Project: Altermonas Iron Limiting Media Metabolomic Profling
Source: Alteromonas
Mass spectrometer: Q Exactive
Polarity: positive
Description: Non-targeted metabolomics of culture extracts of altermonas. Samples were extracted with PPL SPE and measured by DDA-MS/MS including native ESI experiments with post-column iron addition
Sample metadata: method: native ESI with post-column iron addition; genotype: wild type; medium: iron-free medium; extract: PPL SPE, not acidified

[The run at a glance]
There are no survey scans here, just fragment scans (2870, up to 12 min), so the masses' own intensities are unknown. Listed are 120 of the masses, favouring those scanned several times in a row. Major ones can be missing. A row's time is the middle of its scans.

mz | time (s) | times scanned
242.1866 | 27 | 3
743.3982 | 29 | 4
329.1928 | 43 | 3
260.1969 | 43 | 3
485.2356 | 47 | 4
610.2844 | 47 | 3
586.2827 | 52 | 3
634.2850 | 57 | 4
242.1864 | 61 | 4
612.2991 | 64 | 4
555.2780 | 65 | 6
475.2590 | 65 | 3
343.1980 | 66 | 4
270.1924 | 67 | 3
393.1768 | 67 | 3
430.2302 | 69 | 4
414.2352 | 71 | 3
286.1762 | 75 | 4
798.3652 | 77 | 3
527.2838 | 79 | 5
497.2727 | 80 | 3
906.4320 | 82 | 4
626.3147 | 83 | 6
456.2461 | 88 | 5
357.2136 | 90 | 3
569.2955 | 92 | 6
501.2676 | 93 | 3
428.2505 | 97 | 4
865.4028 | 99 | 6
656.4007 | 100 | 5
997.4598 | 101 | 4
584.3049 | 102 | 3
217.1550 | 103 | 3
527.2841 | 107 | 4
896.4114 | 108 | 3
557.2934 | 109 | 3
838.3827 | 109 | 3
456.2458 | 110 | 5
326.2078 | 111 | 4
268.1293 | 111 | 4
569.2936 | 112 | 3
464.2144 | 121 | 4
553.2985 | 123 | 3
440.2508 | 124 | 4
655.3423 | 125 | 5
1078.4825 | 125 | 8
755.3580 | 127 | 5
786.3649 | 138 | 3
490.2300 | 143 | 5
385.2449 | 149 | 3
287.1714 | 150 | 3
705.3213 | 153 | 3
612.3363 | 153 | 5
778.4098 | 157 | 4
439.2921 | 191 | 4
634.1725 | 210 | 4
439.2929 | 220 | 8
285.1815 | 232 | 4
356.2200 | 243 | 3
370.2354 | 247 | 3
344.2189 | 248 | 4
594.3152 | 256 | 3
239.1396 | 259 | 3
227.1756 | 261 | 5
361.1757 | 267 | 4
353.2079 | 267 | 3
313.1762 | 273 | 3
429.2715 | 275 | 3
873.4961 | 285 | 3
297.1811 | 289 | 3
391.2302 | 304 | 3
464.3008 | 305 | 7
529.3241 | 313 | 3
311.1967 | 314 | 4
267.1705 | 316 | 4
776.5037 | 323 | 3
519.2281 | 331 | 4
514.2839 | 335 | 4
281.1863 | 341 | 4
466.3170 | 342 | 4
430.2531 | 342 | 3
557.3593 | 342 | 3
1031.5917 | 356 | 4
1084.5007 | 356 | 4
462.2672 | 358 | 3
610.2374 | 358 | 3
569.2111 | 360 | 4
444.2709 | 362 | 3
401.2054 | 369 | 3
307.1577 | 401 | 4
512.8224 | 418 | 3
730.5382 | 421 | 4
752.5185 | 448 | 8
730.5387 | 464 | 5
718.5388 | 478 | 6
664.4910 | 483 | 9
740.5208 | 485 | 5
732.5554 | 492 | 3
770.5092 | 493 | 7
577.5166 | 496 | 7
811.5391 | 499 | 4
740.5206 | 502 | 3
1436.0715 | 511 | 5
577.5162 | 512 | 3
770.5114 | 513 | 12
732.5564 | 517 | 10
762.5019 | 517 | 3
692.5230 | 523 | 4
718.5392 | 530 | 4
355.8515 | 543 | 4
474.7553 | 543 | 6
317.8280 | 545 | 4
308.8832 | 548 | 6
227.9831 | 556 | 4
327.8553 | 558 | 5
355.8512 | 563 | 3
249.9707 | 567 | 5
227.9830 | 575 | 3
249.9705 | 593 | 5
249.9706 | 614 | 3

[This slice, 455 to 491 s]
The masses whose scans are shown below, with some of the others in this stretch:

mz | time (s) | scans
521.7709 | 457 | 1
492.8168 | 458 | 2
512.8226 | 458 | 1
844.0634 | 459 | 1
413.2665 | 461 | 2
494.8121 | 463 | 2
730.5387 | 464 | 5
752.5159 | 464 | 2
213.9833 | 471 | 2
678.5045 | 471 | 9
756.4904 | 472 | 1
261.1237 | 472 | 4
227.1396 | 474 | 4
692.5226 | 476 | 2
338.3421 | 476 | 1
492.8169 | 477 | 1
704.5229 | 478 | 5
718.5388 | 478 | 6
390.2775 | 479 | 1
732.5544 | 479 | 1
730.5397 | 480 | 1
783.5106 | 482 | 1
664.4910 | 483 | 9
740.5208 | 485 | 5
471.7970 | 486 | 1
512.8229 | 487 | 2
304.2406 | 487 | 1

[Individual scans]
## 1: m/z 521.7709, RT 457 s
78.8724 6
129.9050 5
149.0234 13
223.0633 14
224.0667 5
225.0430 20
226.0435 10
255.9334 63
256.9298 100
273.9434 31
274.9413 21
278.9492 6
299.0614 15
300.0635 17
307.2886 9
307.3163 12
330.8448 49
Likely inorganic or metal-containing ion. Confidence 0.80.

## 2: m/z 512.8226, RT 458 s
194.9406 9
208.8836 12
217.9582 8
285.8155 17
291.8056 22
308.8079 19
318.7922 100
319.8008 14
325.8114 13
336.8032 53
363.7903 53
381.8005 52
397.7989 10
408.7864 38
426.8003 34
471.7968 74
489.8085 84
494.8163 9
Likely inorganic or metal-containing ion. Confidence 0.80.

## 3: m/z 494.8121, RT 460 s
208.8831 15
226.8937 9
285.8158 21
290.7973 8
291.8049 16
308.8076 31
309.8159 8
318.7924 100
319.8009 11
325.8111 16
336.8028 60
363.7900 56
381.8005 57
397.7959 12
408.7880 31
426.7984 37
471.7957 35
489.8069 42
Likely inorganic or metal-containing ion. Confidence 0.80.

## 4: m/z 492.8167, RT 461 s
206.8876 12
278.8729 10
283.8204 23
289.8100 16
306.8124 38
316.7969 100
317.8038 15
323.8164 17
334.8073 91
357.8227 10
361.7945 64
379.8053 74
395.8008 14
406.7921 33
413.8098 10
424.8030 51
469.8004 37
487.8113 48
Likely inorganic or metal-containing ion. Confidence 0.80.

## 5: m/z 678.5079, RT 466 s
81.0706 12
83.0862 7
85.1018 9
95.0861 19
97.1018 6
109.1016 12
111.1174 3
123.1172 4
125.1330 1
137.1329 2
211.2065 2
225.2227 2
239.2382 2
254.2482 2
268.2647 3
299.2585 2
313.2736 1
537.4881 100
[M+H]+ of PE 31:0, C36H72NO8P (rule-based lipid annotation).

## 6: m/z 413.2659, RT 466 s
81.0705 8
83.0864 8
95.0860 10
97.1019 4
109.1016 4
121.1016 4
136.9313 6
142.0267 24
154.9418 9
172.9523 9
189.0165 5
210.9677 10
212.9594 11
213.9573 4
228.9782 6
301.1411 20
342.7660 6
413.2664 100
Tentative composition C24H38NaO4+. Confidence 0.68.
Ranked candidates for C24H38O4 [M+Na]+: Diisooctyl phthalate, CC(C)CCCCCOC(=O)c1ccccc1C(=O)OCCCCCC(C)C, p=0.11 | other, p=0.89

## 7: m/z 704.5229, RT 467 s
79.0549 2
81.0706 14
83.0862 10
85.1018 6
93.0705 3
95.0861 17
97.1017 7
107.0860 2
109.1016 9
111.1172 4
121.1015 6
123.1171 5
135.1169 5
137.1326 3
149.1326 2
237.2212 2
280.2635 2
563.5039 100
PE 33:1, C38H74NO8P, [M+H]+; phosphatidylethanolamine by its class-specific fragments.

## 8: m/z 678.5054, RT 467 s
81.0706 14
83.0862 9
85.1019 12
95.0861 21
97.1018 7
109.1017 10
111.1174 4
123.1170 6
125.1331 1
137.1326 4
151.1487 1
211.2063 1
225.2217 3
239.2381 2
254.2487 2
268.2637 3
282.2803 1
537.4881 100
phosphatidylethanolamine; PE 31:0; C36H72NO8P; [M+H]+. Only the total of carbons and double bonds is known.

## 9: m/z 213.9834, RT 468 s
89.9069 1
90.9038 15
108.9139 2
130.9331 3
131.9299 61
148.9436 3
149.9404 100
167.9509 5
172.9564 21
Likely inorganic or metal-containing ion. Confidence 0.80.

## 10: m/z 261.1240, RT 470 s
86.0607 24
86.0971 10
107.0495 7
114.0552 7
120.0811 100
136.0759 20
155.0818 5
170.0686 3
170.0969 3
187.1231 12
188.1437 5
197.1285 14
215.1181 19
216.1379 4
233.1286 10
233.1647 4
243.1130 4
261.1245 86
Composition C14H17N2O3+; not identified further. Confidence 1.00. Class: Carboxylic acids and derivatives.

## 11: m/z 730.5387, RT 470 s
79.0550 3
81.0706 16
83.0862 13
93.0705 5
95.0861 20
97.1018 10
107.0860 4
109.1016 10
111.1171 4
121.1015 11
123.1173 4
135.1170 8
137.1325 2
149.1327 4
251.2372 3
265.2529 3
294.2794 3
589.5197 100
[M+H]+ of PE 35:2, C40H76NO8P (rule-based lipid annotation).

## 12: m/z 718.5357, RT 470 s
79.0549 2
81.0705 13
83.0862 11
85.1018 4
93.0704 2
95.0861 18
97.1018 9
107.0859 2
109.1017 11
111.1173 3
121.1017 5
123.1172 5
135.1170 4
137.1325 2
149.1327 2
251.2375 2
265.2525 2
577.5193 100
phosphatidylethanolamine; PE 34:1; C39H76NO8P; [M+H]+.

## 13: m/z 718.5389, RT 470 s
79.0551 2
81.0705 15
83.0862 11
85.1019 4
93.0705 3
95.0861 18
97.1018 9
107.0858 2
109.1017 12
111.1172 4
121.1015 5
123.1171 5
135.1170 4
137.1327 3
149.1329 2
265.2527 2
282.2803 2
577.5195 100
PE 34:1, C39H76NO8P, [M+H]+; phosphatidylethanolamine by its class-specific fragments.

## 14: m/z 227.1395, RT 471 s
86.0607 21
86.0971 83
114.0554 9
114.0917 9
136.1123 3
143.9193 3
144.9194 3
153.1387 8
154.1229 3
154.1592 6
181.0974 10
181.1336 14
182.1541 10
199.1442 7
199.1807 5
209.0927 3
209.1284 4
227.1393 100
C11H19N2O3+; most likely C11H18N2O3 as [M+H]+. No structure assigned. Confidence 0.85. Class: Carboxylic acids and derivatives.
Ranked candidates for C11H18N2O3 [M+H]+: cyclo(L-Leu-L-4-Hyp), CC(C)CC1NC(=O)C2CC(O)CN2C1=O, p=0.15 | CC(C)CC1NC(=O)C2C(O)CCN2C1=O, p=0.11 | CCC(C)C1NC(=O)C2CC(O)CN2C1=O, p=0.06 | CCC(C)C1NC(=O)C2C(O)CCN2C1=O, p=0.04 | CC(C)CC1N=C(O)C2CCC(O)N2C1=O, p=0.03 | other, p=0.61

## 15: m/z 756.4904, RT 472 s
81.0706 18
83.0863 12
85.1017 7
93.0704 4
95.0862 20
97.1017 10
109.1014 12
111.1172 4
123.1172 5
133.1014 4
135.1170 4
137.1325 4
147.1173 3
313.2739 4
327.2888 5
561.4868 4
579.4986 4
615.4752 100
By mass alone: 109.1014 C8H13+, 97.1017 C7H13+, 95.0862 C7H11+, 83.0863 C6H11+, 81.0706 C6H9+.

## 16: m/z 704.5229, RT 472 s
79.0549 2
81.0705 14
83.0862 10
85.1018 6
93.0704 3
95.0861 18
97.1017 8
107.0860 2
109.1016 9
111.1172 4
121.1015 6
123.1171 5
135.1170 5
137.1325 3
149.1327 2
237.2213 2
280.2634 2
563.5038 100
Fragments are those of a phosphatidylethanolamine. Mass fits PE 33:1, C38H74NO8P, as [M+H]+.

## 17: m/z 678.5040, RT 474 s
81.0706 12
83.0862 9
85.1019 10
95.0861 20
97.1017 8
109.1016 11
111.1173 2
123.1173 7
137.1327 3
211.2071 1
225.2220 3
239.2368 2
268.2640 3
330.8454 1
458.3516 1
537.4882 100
PE 31:0, C36H72NO8P, [M+H]+; phosphatidylethanolamine by its class-specific fragments. Only the total of carbons and double bonds is known.

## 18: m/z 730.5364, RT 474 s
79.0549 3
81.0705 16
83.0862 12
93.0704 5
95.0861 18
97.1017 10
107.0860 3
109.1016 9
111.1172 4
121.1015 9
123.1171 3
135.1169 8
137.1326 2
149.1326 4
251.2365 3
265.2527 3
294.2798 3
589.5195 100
Fragments are those of a phosphatidylethanolamine. Mass fits PE 35:2, C40H76NO8P, as [M+H]+.

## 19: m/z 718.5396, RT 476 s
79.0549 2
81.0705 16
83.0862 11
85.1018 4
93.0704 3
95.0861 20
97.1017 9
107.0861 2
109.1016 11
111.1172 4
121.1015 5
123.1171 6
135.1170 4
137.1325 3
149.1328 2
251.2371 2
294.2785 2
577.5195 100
Fragments are those of a phosphatidylethanolamine. Mass fits PE 34:1, C39H76NO8P, as [M+H]+.

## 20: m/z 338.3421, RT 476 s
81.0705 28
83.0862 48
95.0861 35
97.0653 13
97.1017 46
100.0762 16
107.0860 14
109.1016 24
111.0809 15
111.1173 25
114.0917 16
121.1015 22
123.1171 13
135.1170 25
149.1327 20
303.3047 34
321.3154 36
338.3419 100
Mass differences fit NH3 to 321.3154, H2O + NH3 to 303.3047. C22H44NO+; most likely C22H43NO as [M+H]+. No structure assigned. Confidence 0.98. Class: Fatty Acyls.

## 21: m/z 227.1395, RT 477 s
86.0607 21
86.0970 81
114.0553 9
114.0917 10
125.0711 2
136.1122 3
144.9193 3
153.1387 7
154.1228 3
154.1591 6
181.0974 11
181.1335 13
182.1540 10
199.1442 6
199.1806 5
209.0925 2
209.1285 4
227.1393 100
C11H19N2O3+; most likely C11H18N2O3 as [M+H]+. No structure assigned. Confidence 0.85. Class: Carboxylic acids and derivatives.
Ranked candidates for C11H18N2O3 [M+H]+: cyclo(L-Leu-L-4-Hyp), CC(C)CC1NC(=O)C2CC(O)CN2C1=O, p=0.15 | CC(C)CC1NC(=O)C2C(O)CCN2C1=O, p=0.11 | CCC(C)C1NC(=O)C2CC(O)CN2C1=O, p=0.06 | CCC(C)C1NC(=O)C2C(O)CCN2C1=O, p=0.04 | CC(C)CC1N=C(O)C2CCC(O)N2C1=O, p=0.03 | other, p=0.61

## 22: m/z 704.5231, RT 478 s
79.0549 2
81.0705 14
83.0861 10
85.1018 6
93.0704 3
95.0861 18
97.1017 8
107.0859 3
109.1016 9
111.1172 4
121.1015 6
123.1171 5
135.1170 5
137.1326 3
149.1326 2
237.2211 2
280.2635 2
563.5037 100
Lipid: PE 33:1 (C38H74NO8P, [M+H]+). Only the total of carbons and double bonds is known.

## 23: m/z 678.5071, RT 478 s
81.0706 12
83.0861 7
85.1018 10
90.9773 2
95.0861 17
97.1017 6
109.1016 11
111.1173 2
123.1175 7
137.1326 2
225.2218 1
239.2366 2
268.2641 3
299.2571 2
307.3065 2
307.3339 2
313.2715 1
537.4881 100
phosphatidylethanolamine; PE 31:0; C36H72NO8P; [M+H]+.

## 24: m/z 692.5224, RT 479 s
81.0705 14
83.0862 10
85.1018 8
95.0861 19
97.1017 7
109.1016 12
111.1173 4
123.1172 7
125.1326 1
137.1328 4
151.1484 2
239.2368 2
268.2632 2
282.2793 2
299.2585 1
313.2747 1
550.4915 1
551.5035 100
Level 3: PE 32:0 | C37H74NO8P | [M+H]+. Only the total of carbons and double bonds is known.

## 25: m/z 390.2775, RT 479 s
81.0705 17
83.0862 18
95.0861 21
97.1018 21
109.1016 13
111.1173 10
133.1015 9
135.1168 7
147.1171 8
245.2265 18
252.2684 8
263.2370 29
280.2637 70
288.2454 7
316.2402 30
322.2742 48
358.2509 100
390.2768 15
Mass differences fit CH4O to 358.2509. C21H41ClNO3+; most likely C21H40ClNO3 as [M+H]+. No structure assigned. Confidence 0.84.

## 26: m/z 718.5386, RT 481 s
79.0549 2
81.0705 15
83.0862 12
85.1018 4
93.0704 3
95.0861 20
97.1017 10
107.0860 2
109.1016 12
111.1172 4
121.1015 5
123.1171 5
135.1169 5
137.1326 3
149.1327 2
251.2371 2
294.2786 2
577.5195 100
[M+H]+ of PE 34:1, C39H76NO8P (rule-based lipid annotation).

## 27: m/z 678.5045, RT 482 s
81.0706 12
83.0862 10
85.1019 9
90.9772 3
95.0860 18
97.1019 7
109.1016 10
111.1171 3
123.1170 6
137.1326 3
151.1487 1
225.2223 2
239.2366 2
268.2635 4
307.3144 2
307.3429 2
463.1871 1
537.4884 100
Lipid: PE 31:0 (C36H72NO8P, [M+H]+). Only the total of carbons and double bonds is known.

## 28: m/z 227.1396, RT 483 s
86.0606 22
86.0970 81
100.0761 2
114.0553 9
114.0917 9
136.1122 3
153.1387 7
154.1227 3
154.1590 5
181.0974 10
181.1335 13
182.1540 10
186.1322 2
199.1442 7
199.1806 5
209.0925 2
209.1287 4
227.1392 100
C11H19N2O3+; most likely C11H18N2O3 as [M+H]+. No structure assigned. Confidence 0.85. Class: Carboxylic acids and derivatives.
Ranked candidates for C11H18N2O3 [M+H]+: cyclo(L-Leu-L-4-Hyp), CC(C)CC1NC(=O)C2CC(O)CN2C1=O, p=0.15 | CC(C)CC1NC(=O)C2C(O)CCN2C1=O, p=0.11 | CCC(C)C1NC(=O)C2CC(O)CN2C1=O, p=0.06 | CCC(C)C1NC(=O)C2C(O)CCN2C1=O, p=0.04 | CC(C)CC1N=C(O)C2CCC(O)N2C1=O, p=0.03 | other, p=0.61

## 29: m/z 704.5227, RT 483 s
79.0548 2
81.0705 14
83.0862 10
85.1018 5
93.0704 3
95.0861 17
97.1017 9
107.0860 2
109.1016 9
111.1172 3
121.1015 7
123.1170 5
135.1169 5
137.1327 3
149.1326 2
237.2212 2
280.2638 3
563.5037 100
phosphatidylethanolamine; PE 33:1; C38H74NO8P; [M+H]+.

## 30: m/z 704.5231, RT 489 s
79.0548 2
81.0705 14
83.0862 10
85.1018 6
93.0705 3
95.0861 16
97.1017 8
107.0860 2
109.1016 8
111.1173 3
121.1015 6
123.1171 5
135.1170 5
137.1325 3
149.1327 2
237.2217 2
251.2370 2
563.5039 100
Level 3: PE 33:1 | C38H74NO8P | [M+H]+.

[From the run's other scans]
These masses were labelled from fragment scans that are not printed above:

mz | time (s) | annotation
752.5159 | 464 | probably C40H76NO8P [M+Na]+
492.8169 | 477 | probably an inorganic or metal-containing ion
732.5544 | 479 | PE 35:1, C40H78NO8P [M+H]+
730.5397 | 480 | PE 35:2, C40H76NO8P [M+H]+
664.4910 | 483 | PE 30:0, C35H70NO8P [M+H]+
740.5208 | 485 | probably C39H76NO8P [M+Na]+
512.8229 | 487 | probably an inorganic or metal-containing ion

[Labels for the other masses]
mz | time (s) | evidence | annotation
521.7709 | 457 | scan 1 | probably an inorganic or metal-containing ion
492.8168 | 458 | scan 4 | probably an inorganic or metal-containing ion
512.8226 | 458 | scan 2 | probably an inorganic or metal-containing ion
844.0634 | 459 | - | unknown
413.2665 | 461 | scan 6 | tentatively C24H38NaO4+
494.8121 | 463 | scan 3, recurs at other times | probably an inorganic or metal-containing ion (perhaps background, or a peak's tail)
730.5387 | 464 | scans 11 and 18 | PE 35:2, C40H76NO8P [M+H]+
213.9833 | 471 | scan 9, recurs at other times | probably an inorganic or metal-containing ion (perhaps background, or a peak's tail)
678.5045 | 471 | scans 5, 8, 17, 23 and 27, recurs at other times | PE 31:0, C36H72NO8P [M+H]+ (perhaps background, or a peak's tail)
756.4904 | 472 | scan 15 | unknown
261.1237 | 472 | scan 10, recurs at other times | C14H17N2O3+ (perhaps background, or a peak's tail)
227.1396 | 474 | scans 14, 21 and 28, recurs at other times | probably C11H18N2O3 [M+H]+ (perhaps background, or a peak's tail)
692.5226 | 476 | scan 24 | PE 32:0, C37H74NO8P [M+H]+
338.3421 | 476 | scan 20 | probably C22H43NO [M+H]+
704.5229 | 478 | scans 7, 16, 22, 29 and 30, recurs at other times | PE 33:1, C38H74NO8P [M+H]+ (perhaps background, or a peak's tail)
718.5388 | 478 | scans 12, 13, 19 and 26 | PE 34:1, C39H76NO8P [M+H]+
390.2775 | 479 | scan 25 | probably C21H40ClNO3 [M+H]+
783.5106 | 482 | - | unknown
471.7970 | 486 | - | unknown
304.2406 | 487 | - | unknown